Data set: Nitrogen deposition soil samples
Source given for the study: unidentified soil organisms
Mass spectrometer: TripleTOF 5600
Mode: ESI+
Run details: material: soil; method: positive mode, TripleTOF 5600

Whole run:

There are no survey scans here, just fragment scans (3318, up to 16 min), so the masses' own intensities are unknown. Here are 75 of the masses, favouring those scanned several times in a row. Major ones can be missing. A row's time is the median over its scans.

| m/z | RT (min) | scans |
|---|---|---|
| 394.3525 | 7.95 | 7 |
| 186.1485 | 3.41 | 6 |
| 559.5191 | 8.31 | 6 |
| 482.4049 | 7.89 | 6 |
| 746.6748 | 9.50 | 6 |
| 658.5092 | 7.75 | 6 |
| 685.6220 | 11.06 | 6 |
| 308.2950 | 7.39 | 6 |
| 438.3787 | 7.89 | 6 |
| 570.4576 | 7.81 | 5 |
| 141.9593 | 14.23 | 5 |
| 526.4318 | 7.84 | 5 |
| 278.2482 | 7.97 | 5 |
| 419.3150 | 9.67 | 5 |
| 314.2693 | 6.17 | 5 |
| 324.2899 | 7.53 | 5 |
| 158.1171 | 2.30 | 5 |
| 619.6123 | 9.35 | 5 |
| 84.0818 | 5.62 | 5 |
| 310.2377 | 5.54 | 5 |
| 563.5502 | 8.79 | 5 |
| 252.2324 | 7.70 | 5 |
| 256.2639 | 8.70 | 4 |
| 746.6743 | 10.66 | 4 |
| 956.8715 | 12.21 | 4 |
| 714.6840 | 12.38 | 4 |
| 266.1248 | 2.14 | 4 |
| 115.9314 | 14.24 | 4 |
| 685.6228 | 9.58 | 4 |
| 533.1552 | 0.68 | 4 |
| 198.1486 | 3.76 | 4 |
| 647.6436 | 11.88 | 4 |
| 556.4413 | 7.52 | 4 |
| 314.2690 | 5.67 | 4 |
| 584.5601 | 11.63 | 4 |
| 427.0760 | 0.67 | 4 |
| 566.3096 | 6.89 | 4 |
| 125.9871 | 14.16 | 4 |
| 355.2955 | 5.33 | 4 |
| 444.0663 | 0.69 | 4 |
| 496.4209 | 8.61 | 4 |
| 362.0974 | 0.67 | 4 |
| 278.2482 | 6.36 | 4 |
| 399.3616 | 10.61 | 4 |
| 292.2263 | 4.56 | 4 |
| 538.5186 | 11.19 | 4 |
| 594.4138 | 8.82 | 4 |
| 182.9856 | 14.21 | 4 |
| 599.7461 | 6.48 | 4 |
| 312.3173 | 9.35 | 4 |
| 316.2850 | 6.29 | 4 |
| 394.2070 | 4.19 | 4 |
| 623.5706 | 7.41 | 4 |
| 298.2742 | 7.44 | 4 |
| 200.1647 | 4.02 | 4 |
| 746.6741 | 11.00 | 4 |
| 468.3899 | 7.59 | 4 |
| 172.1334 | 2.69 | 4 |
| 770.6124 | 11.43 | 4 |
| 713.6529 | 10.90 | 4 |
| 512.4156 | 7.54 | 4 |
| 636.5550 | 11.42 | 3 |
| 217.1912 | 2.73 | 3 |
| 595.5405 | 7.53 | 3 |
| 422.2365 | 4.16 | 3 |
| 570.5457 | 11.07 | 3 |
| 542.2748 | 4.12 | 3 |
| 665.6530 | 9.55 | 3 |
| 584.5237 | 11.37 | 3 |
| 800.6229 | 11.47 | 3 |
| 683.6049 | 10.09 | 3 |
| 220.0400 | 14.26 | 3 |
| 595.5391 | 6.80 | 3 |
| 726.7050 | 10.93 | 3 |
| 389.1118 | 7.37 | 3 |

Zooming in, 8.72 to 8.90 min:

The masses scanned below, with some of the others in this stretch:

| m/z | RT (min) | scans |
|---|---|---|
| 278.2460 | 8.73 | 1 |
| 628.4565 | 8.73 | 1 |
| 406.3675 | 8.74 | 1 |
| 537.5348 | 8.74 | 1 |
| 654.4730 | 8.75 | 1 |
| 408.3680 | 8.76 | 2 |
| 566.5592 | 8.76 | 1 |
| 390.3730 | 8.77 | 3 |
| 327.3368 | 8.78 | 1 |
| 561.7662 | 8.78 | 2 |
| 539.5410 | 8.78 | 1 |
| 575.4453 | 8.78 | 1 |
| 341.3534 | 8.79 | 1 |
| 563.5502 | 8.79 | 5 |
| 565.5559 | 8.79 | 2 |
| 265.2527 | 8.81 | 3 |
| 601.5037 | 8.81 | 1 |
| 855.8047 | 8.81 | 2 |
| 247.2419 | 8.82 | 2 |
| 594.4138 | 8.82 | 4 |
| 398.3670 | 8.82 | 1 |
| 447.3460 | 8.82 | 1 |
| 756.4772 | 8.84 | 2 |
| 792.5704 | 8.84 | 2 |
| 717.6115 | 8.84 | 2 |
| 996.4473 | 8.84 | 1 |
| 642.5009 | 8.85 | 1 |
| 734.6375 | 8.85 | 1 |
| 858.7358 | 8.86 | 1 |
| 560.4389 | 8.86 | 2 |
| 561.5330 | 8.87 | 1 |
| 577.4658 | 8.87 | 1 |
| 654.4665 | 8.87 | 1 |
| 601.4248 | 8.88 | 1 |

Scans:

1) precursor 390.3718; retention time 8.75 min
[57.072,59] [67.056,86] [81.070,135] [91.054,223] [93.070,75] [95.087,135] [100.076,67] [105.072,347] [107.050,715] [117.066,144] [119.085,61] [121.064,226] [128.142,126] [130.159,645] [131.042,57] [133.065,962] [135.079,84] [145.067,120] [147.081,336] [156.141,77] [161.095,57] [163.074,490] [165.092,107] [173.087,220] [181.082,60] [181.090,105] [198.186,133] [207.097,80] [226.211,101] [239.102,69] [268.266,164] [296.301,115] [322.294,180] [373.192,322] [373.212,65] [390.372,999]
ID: Likely formula C26H47NO ([M+H]+, ion C26H48NO+). Estimated probability 0.86.
Chance of each structure for C26H47NO [M+H]+: N-octyloctadeca-9,12,15-trienamide, CCC=CCC=CCC=CCCCCCCCC(=O)NCCCCCCCC 0.23; CCC=CCC=CCC=CCCCCCCCC(=O)N(CCCC)CCCC (in silico) 0.04; not listed 0.73

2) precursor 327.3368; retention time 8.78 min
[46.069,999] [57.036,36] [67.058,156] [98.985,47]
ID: Tentative composition C20H43N2O+. A better scan would help confirm this. Some main peaks are unassigned, so the spectrum may be mixed.

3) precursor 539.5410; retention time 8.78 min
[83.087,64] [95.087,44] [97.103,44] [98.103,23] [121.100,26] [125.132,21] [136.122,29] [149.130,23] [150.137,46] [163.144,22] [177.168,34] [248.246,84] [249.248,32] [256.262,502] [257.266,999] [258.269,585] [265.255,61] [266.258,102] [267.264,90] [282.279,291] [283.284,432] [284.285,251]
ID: Tentative composition C34H69N2O2+. Estimated probability 0.88. Class: Fatty Acyls. What was isolated is the M+2 isotope of that ion.

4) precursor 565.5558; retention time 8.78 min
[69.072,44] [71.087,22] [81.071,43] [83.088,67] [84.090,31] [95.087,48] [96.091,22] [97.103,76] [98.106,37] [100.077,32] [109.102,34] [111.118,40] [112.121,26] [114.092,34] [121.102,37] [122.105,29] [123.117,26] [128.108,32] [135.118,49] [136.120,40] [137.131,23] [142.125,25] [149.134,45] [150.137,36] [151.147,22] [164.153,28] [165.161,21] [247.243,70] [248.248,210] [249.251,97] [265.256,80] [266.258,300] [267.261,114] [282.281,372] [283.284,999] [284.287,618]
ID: Tentative composition C36H71N2O2+. What was isolated is the M+2 isotope of that ion.

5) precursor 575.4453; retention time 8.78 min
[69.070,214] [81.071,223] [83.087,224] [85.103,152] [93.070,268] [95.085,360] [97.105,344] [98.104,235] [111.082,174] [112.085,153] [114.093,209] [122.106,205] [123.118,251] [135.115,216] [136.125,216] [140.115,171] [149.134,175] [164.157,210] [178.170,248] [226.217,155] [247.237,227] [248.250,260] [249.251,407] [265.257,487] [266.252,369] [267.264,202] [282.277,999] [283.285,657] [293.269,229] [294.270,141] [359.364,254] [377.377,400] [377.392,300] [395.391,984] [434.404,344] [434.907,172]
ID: Small ions: 123.118 C9H15+, 93.070 C7H9+, 83.087 C6H11+, 81.071 C6H9+, 69.070 C5H9+.

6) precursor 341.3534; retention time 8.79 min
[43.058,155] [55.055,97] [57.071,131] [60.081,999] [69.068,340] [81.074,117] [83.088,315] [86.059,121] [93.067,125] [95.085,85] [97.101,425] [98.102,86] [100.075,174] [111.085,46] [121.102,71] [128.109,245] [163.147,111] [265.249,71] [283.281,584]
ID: Likely formula C21H45N2O ([M]+, ion C21H45N2O+). A better scan would help confirm this. Estimated probability 0.73.

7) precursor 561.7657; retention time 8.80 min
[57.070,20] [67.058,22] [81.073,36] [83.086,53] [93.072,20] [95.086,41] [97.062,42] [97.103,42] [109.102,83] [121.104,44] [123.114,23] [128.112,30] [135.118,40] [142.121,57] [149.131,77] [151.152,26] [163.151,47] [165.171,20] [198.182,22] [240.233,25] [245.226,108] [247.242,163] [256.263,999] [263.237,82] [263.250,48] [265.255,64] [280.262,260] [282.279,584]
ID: Small ions: 109.102 C8H13+, 83.086 C6H11+.

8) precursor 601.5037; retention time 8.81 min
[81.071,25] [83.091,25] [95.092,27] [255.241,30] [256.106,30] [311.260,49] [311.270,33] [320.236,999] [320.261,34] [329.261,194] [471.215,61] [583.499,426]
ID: Tentative composition C36H70KN2O2+. Another ion of the same compound would help confirm this. Estimated probability 0.59.

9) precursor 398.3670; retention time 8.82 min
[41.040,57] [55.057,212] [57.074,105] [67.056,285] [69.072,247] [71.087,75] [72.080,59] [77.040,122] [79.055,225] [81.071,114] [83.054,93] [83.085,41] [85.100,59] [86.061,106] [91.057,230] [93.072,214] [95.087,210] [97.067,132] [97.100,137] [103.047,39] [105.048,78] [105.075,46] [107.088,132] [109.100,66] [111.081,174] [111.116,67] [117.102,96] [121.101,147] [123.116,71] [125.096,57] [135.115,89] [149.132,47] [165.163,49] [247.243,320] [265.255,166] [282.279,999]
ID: Small ions: 95.087 C7H11+, 93.072 C7H9+, 79.055 C6H7+, 69.072 C5H9+, 67.056 C5H7+. Formula candidates: C24H48NO3+, score 0.34.

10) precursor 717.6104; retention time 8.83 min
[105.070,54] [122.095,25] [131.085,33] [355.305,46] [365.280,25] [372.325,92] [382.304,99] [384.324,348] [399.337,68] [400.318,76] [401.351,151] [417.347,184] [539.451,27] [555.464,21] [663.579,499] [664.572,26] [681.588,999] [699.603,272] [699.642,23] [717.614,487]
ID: Precursor loses H2O to 699.603, 2 H2O to 681.588, 3 H2O to 663.579. Likely formula C44H80N2O5 ([M+H]+, ion C44H81N2O5+). Estimated probability 0.73.

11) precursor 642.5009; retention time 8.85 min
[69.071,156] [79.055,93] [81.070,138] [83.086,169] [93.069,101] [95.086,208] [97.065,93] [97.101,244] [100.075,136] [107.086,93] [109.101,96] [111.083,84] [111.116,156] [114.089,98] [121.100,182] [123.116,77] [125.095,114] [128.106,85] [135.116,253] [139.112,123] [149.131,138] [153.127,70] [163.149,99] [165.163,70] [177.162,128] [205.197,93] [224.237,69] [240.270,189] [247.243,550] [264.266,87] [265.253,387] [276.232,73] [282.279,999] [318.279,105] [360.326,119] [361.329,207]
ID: Small ions: 111.116 C8H15+, 97.101 C7H13+, 95.086 C7H11+, 83.086 C6H11+, 69.071 C5H9+.

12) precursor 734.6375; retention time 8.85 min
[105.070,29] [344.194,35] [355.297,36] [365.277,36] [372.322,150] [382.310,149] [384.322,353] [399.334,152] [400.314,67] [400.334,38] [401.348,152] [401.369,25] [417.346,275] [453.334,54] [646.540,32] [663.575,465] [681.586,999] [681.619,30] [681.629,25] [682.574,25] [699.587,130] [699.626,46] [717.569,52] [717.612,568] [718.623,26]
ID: Comes out with scan 10, and together they fit one molecule, C44H80N2O5, as [M+H]+ there and [M+NH4]+ here. So this ion is probably C44H84N3O5+.

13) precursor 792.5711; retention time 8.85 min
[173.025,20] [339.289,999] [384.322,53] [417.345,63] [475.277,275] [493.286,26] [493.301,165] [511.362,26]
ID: Tentative composition C42H83NO10P+.

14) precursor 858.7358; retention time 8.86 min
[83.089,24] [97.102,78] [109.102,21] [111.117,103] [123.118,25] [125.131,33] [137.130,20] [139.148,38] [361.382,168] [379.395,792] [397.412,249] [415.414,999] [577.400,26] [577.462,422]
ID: Small ions: 111.117 C8H15+, 97.102 C7H13+.

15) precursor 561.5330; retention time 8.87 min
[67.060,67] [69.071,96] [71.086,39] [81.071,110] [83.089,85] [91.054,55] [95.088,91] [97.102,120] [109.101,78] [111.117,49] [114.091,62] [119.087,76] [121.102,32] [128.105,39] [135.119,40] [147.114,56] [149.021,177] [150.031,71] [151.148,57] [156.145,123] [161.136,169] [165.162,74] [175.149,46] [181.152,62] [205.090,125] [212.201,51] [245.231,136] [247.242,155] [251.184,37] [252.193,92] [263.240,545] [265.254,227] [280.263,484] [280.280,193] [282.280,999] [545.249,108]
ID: Tentative composition C34H70N2NaO2+. Another ion of the same compound would help confirm this. Estimated probability 0.69.

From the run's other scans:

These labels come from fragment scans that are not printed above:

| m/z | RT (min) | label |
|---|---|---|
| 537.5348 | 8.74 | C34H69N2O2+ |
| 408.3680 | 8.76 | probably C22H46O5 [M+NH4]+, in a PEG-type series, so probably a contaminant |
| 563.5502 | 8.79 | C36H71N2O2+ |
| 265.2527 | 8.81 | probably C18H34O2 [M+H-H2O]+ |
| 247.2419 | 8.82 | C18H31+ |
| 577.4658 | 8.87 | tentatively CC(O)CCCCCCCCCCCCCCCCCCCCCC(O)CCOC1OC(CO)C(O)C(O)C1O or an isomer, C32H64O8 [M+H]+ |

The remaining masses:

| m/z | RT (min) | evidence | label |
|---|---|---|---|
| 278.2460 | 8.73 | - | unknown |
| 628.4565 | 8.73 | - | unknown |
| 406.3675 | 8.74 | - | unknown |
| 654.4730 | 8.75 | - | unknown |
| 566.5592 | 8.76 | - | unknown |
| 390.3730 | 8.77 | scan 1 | probably C26H47NO [M+H]+ |
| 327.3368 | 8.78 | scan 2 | tentatively C20H43N2O+ (the spectrum may be mixed) |
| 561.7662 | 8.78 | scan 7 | unknown |
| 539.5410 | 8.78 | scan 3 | perhaps an isotope peak of C34H69N2O2+ |
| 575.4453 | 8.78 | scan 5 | unknown |
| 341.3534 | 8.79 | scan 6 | probably C21H45N2O [M]+ |
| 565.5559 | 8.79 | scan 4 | perhaps an isotope peak of C36H71N2O2+ |
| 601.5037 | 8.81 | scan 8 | tentatively C36H70KN2O2+ |
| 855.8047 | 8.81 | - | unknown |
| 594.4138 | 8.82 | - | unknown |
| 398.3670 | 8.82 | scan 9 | unknown |
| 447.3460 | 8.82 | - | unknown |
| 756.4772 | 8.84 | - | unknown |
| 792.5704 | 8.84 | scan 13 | tentatively C42H83NO10P+ |
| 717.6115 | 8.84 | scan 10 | probably C44H80N2O5 [M+H]+ |
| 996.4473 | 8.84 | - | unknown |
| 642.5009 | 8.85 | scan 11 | unknown |
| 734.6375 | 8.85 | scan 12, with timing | probably [M+NH4]+ of the molecule that gives 717.6115 (C44H80N2O5) |
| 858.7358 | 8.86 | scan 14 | unknown |
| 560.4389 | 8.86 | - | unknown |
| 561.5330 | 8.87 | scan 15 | tentatively C34H70N2NaO2+ |
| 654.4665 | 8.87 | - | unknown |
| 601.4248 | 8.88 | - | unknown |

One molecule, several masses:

- At 8.84 min, 2 masses probably come from one molecule, C44H80N2O5: 717.6115 [M+H]+ and 734.6375 [M+NH4]+.